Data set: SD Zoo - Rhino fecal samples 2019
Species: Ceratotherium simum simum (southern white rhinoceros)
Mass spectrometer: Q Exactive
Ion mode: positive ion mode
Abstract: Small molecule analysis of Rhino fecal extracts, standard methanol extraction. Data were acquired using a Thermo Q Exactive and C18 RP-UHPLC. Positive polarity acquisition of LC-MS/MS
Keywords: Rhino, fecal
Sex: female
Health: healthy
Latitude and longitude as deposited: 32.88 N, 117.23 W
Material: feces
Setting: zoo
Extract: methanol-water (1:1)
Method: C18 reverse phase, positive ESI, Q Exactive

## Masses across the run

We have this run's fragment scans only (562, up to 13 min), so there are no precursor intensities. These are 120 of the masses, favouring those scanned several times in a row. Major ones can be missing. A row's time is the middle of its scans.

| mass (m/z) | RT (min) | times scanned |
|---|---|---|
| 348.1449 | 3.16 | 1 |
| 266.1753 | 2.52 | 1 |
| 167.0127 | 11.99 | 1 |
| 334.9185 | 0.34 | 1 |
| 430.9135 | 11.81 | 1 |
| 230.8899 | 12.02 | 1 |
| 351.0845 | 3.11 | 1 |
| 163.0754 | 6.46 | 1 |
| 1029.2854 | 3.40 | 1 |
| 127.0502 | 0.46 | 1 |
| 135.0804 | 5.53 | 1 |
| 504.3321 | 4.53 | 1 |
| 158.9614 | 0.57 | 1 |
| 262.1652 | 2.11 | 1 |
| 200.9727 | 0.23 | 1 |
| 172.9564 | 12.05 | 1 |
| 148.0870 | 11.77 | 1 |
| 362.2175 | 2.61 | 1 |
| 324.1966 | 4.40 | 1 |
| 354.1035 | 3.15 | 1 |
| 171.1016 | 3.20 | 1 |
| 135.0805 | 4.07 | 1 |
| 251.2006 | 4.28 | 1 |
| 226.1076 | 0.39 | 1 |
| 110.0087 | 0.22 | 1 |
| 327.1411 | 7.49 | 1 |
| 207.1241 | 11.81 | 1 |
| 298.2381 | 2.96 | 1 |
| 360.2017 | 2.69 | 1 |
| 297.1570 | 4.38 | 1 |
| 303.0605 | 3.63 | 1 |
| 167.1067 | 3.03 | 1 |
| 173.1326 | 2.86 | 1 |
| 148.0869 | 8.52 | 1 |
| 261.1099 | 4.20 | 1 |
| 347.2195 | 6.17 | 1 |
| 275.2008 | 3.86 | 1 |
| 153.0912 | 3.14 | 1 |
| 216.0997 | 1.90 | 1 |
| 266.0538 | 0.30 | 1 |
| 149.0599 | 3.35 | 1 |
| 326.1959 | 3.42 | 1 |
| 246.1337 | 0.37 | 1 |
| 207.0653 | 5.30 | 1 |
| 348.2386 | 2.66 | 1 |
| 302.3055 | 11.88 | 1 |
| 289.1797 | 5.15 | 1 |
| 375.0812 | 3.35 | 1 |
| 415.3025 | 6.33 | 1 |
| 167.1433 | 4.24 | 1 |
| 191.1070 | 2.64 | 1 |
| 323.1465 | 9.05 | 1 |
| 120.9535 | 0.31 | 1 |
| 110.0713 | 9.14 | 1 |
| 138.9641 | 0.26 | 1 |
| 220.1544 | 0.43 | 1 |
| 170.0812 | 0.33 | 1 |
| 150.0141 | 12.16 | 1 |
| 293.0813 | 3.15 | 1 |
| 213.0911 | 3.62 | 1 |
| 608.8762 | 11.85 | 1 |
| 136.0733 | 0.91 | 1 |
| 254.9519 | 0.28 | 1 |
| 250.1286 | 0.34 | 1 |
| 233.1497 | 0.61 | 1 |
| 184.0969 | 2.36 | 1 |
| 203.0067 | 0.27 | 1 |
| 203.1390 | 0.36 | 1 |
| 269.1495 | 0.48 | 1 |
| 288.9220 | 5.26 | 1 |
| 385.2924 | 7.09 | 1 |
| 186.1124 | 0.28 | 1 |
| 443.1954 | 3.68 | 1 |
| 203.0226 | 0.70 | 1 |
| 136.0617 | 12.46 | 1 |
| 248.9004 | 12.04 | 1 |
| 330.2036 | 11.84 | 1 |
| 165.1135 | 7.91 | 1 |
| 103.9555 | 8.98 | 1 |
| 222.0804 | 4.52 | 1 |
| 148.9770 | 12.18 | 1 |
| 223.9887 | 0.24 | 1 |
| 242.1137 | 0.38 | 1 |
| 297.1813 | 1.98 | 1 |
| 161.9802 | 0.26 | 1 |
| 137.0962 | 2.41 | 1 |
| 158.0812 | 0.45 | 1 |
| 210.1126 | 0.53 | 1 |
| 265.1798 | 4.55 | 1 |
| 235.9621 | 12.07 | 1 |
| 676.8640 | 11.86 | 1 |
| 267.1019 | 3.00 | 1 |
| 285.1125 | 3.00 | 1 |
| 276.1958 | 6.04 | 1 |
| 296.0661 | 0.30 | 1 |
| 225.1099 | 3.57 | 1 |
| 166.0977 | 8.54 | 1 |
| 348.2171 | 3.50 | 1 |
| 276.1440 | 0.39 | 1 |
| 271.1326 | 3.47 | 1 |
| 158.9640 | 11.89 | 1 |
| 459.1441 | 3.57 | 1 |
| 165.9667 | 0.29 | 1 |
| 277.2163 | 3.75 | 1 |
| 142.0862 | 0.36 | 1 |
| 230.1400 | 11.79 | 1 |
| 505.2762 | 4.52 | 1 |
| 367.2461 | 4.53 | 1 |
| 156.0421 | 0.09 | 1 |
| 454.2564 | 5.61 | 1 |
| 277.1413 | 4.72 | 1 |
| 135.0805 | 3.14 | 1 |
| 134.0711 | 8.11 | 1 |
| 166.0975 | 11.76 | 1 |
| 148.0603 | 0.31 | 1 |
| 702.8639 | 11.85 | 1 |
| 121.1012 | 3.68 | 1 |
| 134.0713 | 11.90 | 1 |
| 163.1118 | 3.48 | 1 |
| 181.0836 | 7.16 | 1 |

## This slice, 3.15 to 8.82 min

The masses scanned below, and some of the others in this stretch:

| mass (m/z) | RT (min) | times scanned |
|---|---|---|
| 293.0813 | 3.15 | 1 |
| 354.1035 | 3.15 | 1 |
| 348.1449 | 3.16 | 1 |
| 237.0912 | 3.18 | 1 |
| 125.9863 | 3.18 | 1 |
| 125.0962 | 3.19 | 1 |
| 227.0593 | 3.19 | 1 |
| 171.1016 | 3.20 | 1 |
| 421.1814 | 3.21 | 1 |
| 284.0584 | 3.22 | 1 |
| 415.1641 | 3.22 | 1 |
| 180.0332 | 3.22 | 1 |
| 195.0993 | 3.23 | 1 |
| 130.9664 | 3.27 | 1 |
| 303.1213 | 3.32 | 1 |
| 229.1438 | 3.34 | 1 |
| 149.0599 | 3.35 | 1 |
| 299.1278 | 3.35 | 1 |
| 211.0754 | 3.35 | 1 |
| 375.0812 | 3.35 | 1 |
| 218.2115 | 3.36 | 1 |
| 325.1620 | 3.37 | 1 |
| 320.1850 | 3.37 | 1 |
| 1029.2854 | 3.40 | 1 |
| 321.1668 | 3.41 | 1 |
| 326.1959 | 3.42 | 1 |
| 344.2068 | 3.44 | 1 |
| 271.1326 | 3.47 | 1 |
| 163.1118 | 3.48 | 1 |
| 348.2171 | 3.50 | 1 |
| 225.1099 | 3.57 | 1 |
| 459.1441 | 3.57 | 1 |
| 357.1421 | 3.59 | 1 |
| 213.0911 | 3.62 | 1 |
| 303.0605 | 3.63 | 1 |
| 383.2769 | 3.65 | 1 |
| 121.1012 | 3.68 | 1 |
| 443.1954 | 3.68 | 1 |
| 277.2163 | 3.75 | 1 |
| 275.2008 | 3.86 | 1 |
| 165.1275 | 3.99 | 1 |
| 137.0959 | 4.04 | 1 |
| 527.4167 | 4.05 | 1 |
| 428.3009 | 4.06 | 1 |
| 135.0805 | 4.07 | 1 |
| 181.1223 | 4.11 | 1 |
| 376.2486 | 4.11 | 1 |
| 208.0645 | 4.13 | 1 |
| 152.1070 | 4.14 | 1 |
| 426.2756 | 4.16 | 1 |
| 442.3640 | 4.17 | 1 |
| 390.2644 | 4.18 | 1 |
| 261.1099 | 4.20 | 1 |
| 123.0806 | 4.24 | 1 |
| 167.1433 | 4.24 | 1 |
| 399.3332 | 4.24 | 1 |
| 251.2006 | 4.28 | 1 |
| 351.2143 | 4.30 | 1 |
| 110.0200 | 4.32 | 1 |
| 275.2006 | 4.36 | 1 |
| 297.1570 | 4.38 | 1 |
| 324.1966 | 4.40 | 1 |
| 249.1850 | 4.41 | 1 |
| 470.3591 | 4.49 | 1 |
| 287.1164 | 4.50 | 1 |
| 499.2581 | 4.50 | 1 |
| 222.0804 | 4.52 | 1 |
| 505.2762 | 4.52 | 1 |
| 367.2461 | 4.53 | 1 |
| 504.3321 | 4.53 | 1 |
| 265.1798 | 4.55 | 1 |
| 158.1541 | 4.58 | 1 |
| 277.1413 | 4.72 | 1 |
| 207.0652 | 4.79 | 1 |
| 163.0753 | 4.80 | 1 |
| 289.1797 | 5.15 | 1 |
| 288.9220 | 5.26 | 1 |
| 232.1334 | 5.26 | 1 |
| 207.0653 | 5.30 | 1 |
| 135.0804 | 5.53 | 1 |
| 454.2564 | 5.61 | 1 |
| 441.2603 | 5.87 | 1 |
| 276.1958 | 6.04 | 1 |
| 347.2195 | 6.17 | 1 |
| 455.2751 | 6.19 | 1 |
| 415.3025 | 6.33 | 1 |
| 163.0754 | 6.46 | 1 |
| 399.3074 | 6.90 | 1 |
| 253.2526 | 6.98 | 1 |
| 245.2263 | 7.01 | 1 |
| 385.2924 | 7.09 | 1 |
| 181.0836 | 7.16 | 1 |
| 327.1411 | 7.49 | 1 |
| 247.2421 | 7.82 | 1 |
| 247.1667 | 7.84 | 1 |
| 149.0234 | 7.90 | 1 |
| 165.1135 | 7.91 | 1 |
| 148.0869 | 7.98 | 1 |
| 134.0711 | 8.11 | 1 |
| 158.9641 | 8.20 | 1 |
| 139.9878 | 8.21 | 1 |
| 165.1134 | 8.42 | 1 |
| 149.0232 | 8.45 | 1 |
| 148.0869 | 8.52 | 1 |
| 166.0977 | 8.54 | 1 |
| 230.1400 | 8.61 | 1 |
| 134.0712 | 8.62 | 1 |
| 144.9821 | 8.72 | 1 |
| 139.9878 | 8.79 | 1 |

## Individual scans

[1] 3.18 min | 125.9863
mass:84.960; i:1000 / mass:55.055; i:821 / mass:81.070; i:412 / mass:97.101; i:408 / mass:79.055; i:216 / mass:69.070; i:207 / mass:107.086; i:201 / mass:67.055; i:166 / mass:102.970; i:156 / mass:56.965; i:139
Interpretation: Unassigned.

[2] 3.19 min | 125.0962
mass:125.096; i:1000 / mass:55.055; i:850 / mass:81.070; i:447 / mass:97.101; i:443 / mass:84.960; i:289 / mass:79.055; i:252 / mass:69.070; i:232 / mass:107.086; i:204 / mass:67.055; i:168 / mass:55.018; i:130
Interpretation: Likely formula C8H12O ([M+H]+, ion C8H13O+). Estimated probability 0.79.
Peaks:
- 55.018 C3H3O+ (C5H10 lost)
- 55.055 C4H7+ (C4H6O lost)
- 67.055 C5H7+ (C3H6O lost)
- 69.070 C5H9+ (C3H4O lost)
- 79.055 C6H7+ (C2H6O lost)
- 81.070 C6H9+ (C2H4O lost)
- 97.101 C7H13+ (CO lost)
- 107.086 C8H11+ (H2O lost)
- 125.096 C8H13O+ (precursor)

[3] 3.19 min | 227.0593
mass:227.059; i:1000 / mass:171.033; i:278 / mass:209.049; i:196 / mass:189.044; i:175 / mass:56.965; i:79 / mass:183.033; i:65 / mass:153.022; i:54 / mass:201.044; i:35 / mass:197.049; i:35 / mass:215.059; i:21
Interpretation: Likely metal adduct ion. Estimated probability 0.97.

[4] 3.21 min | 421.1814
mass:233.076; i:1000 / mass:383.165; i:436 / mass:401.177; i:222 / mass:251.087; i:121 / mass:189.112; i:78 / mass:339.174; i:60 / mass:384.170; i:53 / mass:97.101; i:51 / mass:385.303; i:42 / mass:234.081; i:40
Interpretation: Precursor loses HF to 401.177. Low-mass fragments fit 97.101 C7H13+.

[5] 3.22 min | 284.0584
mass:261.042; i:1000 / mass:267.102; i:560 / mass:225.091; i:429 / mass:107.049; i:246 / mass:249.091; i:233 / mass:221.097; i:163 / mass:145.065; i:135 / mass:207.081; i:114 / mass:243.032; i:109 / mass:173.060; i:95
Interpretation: Low-mass fragments fit 107.049 C7H7O+.

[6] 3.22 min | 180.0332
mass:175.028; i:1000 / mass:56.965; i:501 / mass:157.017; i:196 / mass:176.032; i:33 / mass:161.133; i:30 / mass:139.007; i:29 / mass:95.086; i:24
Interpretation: Probably not a sample metabolite as such: calcium adduct ion, CaC7H10NO2+. Estimated probability 0.60.

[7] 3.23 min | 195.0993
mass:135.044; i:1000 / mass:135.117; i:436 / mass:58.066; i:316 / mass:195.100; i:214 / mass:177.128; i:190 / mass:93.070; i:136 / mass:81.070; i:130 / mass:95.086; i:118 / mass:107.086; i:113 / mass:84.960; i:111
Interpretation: Tentative composition C9H16NaO3+. This spectrum alone may not be enough to confirm it.

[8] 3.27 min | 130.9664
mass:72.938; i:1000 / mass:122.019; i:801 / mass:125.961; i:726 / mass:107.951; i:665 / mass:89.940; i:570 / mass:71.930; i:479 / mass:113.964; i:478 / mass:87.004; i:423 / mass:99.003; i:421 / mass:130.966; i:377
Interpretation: Probably not a sample metabolite as such: iron adduct ion, FeC2H5NO2+. Estimated probability 0.97.

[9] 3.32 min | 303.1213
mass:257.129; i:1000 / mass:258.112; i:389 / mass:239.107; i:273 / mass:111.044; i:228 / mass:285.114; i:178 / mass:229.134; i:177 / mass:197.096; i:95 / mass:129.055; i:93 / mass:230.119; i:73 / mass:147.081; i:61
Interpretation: Low-mass fragments fit 129.055 C6H9O3+, 111.044 C6H7O2+.

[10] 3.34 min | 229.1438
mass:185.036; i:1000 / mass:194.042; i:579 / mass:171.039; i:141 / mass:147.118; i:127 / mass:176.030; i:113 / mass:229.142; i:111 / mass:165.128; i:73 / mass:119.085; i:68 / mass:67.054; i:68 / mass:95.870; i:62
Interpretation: Tentative composition C12H21O4+. Another ion of the same compound would help confirm this. Some main peaks are unassigned, so the spectrum may be mixed.

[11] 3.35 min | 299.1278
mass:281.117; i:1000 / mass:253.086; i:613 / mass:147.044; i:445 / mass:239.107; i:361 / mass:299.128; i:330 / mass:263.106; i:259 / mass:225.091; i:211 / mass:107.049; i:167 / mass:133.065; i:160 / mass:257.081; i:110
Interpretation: Likely Enterolactone, O=C1OCC(Cc2cccc(O)c2)C1Cc1cccc(O)c1 (C18H18O4, [M+H]+). Estimated probability 0.72.
Peaks:
- 107.049 C7H7O+ (piece *Cc1cccc(O)c1)
- 133.065 C9H9O+ (C9H10O3 lost)
- 147.044 C9H7O2+ (C9H12O2 lost)
- 225.091 C15H13O2+ (C3H6O2 lost)
- 239.107 C16H15O2+ (C2H4O2 lost)
- 253.086 C16H13O3+ (C2H6O lost)
- 257.081 C15H13O4+ (C3H6 lost)
- 263.106 C18H15O2+ (2 H2O lost)
- 281.117 C18H17O3+ (H2O lost)
- 299.128 C18H19O4+ (precursor)
Structure candidates for C18H18O4 [M+H]+, most likely first:
- Enterolactone, O=C1OCC(Cc2cccc(O)c2)C1Cc1cccc(O)c1 0.72
- something else 0.28

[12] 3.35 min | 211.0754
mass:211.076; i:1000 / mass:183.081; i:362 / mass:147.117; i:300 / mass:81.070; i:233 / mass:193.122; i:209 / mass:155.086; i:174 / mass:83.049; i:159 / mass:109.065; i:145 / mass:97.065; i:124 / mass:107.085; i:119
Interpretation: Tentative composition C14H11O2+.

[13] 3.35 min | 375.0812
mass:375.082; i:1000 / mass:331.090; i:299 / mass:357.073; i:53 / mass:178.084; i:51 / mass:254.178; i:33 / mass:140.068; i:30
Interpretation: Tentative formulas, best first: C15H16N2NaO8+ 0.17.

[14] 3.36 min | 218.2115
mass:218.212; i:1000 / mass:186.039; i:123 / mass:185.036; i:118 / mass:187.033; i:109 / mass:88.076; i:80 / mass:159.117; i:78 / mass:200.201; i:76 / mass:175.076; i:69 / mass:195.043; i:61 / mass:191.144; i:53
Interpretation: Ion formula C12H28NO2+; adduct and structure open.

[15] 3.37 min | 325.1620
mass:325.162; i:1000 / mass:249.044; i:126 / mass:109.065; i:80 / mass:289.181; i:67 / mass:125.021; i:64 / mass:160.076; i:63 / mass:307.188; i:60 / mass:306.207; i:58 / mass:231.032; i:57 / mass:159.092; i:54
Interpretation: Tentative composition C15H26NaO6+. A better scan would help confirm this.

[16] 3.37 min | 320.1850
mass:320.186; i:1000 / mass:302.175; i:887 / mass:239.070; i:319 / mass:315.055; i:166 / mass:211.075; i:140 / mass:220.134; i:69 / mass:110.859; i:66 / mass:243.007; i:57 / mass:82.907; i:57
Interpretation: Likely formula C18H25NO4 ([M+H]+, ion C18H26NO4+). Estimated probability 0.72.
Peaks:
- 220.134 C13H18NO2+ (C5H8O2 lost)
- 302.175 C18H24NO3+ (H2O lost)
- 320.186 C18H26NO4+ (precursor)

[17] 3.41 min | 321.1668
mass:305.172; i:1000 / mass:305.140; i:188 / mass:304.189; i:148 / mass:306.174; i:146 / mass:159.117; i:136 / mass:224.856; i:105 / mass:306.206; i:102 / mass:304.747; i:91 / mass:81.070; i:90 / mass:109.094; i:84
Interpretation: Tentative composition C16H26NaO5+. A better scan would help confirm this.

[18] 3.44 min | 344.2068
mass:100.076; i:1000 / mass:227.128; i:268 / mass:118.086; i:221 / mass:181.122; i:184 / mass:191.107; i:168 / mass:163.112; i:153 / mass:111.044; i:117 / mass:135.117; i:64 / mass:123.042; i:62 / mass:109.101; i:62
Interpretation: Likely formula C17H29NO6 ([M+H]+, ion C17H30NO6+). Estimated probability 0.72.
Peaks:
- 100.076 C5H10NO+
- 109.101 C8H13+
- 111.044 C6H7O2+
- 118.086 C5H12NO2+
- 135.117 C10H15+
- 163.112 C11H15O+ (C6H15NO5 lost)
- 181.122 C11H17O2+ (C6H13NO4 lost)
- 227.128 C12H19O4+ (C5H11NO2 lost)

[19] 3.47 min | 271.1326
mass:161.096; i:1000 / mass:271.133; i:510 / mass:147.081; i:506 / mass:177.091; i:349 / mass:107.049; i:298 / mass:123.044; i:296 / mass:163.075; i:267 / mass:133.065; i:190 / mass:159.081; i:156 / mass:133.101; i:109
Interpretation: Likely formula C17H18O3 ([M+H]+, ion C17H19O3+). Estimated probability 0.81.
Peaks:
- 107.049 C7H7O+ (C10H12O2 lost)
- 123.044 C7H7O2+ (C10H12O lost)
- 133.065 C9H9O+ (C8H10O2 lost)
- 133.101 C10H13+ (C7H6O3 lost)
- 147.081 C10H11O+ (C7H8O2 lost)
- 159.081 C11H11O+ (C6H8O2 lost)
- 161.096 C11H13O+ (C6H6O2 lost)
- 163.075 C10H11O2+ (C7H8O lost)
- 177.091 C11H13O2+ (C6H6O lost)
- 271.133 C17H19O3+ (precursor)

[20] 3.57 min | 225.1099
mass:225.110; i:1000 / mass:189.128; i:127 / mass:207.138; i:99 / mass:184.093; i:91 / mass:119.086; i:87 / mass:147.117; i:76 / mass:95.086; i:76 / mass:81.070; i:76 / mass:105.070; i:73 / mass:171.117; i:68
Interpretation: Tentative composition C10H18NaO4+. A better scan would help confirm this.

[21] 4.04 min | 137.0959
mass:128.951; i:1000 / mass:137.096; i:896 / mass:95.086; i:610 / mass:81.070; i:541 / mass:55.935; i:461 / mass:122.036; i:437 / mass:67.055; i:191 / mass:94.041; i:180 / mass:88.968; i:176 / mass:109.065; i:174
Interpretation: Ion formula C9H13O+; adduct and structure open. Estimated probability 1.00.
Peaks:
- 67.055 C5H7+ (C4H6O lost)
- 81.070 C6H9+ (C3H4O lost)
- 94.041 C6H6O+•
- 95.086 C7H11+ (C2H2O lost)
- 109.065 C7H9O+ (C2H4 lost)
- 137.096 C9H13O+ (precursor)

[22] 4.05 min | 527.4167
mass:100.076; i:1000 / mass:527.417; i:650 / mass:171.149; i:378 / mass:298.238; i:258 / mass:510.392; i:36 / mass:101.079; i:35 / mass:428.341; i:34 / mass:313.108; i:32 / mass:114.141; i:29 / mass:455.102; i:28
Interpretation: Tentative composition C28H55N4O5+. Another ion of the same compound would help confirm this. Estimated probability 0.51.
Peaks:
- 100.076 C5H10NO+
- 171.149 C9H19N2O+
- 298.238 C17H32NO3+
- 527.417 C28H55N4O5+ (precursor)

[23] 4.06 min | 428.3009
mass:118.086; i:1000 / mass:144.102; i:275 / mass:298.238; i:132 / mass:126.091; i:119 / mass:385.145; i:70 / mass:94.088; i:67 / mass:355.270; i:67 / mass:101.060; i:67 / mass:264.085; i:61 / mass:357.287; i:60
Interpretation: Tentative composition C23H42NO6+. A better scan would help confirm this. Estimated probability 0.77.
Peaks:
- 101.060 C5H9O2+
- 118.086 C5H12NO2+
- 126.091 C7H12NO+
- 144.102 C7H14NO2+
- 298.238 C17H32NO3+ (C6H10O3 lost)

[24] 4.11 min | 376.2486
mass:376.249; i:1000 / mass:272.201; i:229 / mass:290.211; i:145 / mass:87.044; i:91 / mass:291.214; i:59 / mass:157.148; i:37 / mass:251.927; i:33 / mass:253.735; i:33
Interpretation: Tentative composition C22H34NO4+. Estimated probability 0.70.
Peaks:
- 87.044 C4H7O2+
- 272.201 C18H26NO+ (C4H8O3 lost)
- 290.211 C18H28NO2+ (C4H6O2 lost)
- 376.249 C22H34NO4+ (precursor)

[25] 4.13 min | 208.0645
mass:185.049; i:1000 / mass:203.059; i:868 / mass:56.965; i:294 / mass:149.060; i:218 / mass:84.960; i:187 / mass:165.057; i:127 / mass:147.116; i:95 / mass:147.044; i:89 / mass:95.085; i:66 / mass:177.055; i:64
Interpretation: Probably not a sample metabolite as such: calcium adduct ion, CaC9H14NO2+. Estimated probability 0.76.

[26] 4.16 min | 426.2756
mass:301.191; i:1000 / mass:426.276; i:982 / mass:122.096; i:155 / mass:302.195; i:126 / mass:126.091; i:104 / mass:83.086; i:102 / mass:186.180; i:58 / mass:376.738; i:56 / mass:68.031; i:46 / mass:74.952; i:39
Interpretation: Tentative composition C25H36N3O3+. Estimated probability 0.69.
Peaks:
- 83.086 C6H11+
- 122.096 C8H12N+
- 126.091 C7H12NO+
- 301.191 C18H25N2O2+ (C7H11NO lost)
- 426.276 C25H36N3O3+ (precursor)

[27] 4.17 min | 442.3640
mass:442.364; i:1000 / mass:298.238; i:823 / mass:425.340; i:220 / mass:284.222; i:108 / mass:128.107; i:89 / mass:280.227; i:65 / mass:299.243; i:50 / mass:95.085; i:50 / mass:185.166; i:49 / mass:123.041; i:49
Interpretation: Likely formula C24H47N3O4 ([M+H]+, ion C24H48N3O4+). Estimated probability 0.83. Likely class: Fatty Acyls.
Peaks:
- 95.085 C7H11+
- 128.107 C7H14NO+
- 185.166 C10H21N2O+
- 280.227 C17H30NO2+ (C7H18N2O2 lost)
- 284.222 C16H30NO3+ (C8H18N2O lost)
- 298.238 C17H32NO3+ (C7H16N2O lost)
- 442.364 C24H48N3O4+ (precursor)

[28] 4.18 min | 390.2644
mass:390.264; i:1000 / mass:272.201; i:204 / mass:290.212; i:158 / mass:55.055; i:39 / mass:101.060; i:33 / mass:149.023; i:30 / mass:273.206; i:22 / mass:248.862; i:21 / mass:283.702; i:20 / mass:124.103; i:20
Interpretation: Ion formula C23H36NO4+; adduct and structure open. A better scan would help confirm this. Estimated probability 0.95.
Peaks:
- 55.055 C4H7+
- 101.060 C5H9O2+
- 149.023 C8H5O3+
- 272.201 C18H26NO+ (C5H10O3 lost)
- 290.212 C18H28NO2+ (C5H8O2 lost)
- 390.264 C23H36NO4+ (precursor)

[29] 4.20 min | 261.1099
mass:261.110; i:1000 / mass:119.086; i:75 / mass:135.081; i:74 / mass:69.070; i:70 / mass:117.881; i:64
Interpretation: Tentative composition C13H18NaO4+. Another ion of the same compound would help confirm this. Estimated probability 0.81.
Peaks:
- 69.070 C5H9+ (C8H9NaO4 lost)
- 119.086 C9H11+ (C4H7NaO4 lost)
- 135.081 C9H11O+ (C4H7NaO3 lost)
- 261.110 C13H18NaO4+ (precursor)

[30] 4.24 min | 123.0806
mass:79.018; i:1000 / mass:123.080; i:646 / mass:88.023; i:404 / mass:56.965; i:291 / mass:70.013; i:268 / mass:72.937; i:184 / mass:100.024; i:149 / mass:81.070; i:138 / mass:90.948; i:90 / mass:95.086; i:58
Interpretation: Likely formula C8H10O ([M+H]+, ion C8H11O+).

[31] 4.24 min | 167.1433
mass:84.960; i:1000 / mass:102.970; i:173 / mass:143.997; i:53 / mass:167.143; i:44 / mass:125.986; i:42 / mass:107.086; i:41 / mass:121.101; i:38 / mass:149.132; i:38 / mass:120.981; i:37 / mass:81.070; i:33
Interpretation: Ion formula C11H19O+; adduct and structure open. Some main peaks are unassigned, so the spectrum may be mixed.

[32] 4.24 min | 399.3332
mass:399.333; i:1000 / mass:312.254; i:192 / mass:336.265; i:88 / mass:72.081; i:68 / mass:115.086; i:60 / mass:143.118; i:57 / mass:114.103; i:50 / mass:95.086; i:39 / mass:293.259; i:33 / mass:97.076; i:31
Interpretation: Likely formula C21H42N4O3 ([M+H]+, ion C21H43N4O3+). Estimated probability 0.86.
Peaks:
- 72.081 C4H10N+
- 95.086 C7H11+
- 97.076 C5H9N2+
- 114.103 C5H12N3+
- 115.086 C5H11N2O+
- 143.118 C7H15N2O+
- 293.259 C18H33N2O+ (C3H10N2O2 lost)
- 312.254 C18H34NO3+ (C3H9N3 lost)
- 336.265 C19H34N3O2+
- 399.333 C21H43N4O3+ (precursor)

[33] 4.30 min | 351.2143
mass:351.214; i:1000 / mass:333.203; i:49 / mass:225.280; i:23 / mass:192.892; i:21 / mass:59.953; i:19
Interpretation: Tentative composition C18H32NaO5+. A better scan would help confirm this.

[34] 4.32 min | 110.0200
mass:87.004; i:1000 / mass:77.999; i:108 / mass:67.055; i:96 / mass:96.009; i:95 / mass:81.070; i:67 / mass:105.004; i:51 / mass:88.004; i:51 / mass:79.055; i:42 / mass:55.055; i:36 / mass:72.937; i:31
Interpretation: No annotation.

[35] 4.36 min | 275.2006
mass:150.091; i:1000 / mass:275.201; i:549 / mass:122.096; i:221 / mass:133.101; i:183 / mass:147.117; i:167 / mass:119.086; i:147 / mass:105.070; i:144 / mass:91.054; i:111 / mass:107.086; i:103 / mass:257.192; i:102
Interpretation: Ion formula C18H27O2+; adduct and structure open.

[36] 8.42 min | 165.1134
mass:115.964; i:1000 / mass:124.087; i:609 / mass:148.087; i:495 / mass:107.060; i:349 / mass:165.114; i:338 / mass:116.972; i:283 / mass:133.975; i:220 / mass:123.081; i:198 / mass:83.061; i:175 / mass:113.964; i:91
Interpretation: Tentative composition C8H13N4+.

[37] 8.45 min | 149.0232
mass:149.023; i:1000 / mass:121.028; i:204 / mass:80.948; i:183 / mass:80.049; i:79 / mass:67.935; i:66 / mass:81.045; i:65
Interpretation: Tentative composition C8H5O3+.

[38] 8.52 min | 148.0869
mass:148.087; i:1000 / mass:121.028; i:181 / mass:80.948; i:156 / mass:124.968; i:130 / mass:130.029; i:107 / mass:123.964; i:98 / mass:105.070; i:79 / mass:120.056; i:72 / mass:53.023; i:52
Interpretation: Tentative composition C8H10N3+.

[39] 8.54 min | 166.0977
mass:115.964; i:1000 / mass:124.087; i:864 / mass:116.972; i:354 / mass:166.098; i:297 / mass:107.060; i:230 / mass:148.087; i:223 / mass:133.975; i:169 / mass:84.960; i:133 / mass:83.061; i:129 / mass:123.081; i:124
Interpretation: Likely formula C8H11N3O ([M+H]+, ion C8H12N3O+).

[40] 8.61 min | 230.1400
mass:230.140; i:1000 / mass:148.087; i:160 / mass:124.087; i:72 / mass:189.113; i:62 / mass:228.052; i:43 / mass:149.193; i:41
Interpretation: Tentative composition C12H16N5+. Estimated probability 0.87.
Peaks:
- 124.087 C6H10N3+ (C6H6N2 lost)
- 148.087 C8H10N3+ (C4H6N2 lost)
- 230.140 C12H16N5+ (precursor)

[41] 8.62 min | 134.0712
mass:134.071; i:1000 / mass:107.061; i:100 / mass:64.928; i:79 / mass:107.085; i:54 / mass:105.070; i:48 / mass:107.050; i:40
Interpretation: Likely formula C7H7N3 ([M+H]+, ion C7H8N3+).

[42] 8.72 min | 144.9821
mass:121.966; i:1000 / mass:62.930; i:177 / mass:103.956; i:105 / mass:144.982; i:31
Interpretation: Likely inorganic or metal-containing ion. Estimated probability 0.80.

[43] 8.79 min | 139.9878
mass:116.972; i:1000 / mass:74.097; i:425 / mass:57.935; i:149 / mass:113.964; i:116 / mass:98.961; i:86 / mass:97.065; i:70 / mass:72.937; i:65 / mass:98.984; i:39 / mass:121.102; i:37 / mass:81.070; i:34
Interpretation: Likely inorganic or metal-containing ion. A better scan would help confirm this. Estimated probability 0.78.

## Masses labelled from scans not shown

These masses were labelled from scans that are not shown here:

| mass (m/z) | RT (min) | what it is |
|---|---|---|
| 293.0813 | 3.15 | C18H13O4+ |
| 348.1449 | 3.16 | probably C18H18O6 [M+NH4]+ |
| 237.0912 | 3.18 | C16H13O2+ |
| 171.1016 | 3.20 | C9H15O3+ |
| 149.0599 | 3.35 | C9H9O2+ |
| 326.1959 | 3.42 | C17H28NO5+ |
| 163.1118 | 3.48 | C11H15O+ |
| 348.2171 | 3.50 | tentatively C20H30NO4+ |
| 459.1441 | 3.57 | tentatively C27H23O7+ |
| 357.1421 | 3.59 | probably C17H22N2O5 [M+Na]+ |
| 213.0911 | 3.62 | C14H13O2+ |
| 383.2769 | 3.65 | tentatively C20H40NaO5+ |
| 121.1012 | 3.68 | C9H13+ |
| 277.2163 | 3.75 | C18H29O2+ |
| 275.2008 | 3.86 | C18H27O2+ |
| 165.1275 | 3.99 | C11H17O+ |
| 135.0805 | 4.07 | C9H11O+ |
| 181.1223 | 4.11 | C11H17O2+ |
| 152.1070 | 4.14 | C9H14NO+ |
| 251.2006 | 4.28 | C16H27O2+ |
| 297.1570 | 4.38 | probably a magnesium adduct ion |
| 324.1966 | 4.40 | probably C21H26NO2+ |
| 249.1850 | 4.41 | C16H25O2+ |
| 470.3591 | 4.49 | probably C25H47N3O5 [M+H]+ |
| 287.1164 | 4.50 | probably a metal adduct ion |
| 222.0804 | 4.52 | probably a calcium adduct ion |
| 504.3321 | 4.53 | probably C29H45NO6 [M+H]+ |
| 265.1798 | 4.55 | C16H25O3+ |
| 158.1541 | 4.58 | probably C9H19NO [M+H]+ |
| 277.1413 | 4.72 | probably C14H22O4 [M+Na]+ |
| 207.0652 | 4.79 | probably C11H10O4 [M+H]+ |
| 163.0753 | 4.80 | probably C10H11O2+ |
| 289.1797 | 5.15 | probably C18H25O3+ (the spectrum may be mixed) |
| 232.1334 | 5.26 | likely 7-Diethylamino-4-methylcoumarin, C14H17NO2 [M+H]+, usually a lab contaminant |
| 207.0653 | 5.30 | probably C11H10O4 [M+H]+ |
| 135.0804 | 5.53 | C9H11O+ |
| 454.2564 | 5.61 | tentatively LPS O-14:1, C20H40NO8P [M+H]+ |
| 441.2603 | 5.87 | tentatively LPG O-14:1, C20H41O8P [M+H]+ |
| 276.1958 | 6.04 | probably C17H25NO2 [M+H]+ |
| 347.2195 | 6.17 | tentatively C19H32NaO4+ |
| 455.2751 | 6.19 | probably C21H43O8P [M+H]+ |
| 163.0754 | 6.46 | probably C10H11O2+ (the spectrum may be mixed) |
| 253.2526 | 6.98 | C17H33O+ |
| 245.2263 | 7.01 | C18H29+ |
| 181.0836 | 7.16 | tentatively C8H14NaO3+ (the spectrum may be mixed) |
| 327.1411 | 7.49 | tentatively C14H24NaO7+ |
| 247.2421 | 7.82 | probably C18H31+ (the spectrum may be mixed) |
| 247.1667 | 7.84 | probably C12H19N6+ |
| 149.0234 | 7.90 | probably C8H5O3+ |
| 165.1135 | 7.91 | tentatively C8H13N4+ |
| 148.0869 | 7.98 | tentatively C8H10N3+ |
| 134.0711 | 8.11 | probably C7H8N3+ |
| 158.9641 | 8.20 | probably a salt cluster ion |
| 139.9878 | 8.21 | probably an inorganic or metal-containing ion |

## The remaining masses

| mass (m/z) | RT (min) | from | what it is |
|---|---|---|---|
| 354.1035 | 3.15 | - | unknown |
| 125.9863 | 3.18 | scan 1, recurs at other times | unknown (perhaps background, or a peak's tail) |
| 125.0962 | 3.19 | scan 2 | probably C8H12O [M+H]+ |
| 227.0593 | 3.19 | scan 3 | probably a metal adduct ion |
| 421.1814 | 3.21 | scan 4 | unknown |
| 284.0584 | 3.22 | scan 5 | unknown |
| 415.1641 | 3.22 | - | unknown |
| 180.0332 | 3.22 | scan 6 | probably a calcium adduct ion |
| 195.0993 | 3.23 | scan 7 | tentatively C9H16NaO3+ |
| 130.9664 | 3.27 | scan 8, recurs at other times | probably an iron adduct ion (perhaps background, or a peak's tail) |
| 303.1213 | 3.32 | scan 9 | unknown |
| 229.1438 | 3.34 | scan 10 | tentatively C12H21O4+ (the spectrum may be mixed) |
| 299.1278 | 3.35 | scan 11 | likely Enterolactone, C18H18O4 [M+H]+ |
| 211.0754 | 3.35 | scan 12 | tentatively C14H11O2+ |
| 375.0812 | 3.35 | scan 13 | unknown |
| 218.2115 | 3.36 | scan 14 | probably C12H28NO2+ |
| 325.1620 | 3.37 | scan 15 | tentatively C15H26NaO6+ |
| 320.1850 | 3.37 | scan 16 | probably C18H25NO4 [M+H]+ |
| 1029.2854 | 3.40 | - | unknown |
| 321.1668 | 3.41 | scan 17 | tentatively C16H26NaO5+ |
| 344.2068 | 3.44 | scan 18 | probably C17H29NO6 [M+H]+ |
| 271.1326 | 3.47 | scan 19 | probably C17H18O3 [M+H]+ |
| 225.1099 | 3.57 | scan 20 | tentatively C10H18NaO4+ |
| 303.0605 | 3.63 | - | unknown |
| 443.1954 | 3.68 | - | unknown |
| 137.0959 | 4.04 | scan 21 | C9H13O+ |
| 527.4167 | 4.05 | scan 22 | tentatively C28H55N4O5+ |
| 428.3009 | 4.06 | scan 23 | tentatively C23H42NO6+ |
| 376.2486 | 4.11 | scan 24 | tentatively C22H34NO4+ |
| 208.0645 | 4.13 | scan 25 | probably a calcium adduct ion |
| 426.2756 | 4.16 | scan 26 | tentatively C25H36N3O3+ |
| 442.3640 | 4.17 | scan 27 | probably C24H47N3O4 [M+H]+ |
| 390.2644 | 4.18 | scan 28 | probably C23H36NO4+ |
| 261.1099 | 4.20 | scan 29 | tentatively C13H18NaO4+ |
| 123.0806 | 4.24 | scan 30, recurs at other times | probably C8H10O [M+H]+ (perhaps background, or a peak's tail) |
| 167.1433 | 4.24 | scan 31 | probably C11H19O+ (the spectrum may be mixed) |
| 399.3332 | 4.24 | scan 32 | probably C21H42N4O3 [M+H]+ |
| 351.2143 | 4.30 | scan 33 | tentatively C18H32NaO5+ |
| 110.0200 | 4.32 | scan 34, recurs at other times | unknown (perhaps background, or a peak's tail) |
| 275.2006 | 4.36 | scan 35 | probably C18H27O2+ |
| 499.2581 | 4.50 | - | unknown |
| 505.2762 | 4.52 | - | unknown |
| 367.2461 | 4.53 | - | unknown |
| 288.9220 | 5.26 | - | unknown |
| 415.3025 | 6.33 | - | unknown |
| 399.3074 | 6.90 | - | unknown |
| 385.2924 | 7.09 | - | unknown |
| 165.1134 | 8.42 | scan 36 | tentatively C8H13N4+ |
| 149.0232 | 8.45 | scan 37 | tentatively C8H5O3+ |
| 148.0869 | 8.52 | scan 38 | tentatively C8H10N3+ |
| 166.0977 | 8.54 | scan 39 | probably C8H11N3O [M+H]+ |
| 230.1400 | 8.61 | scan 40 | tentatively C12H16N5+ |
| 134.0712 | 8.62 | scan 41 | probably C7H7N3 [M+H]+ |
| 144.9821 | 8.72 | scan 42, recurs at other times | probably an inorganic or metal-containing ion (perhaps background, or a peak's tail) |
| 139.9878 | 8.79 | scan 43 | probably an inorganic or metal-containing ion |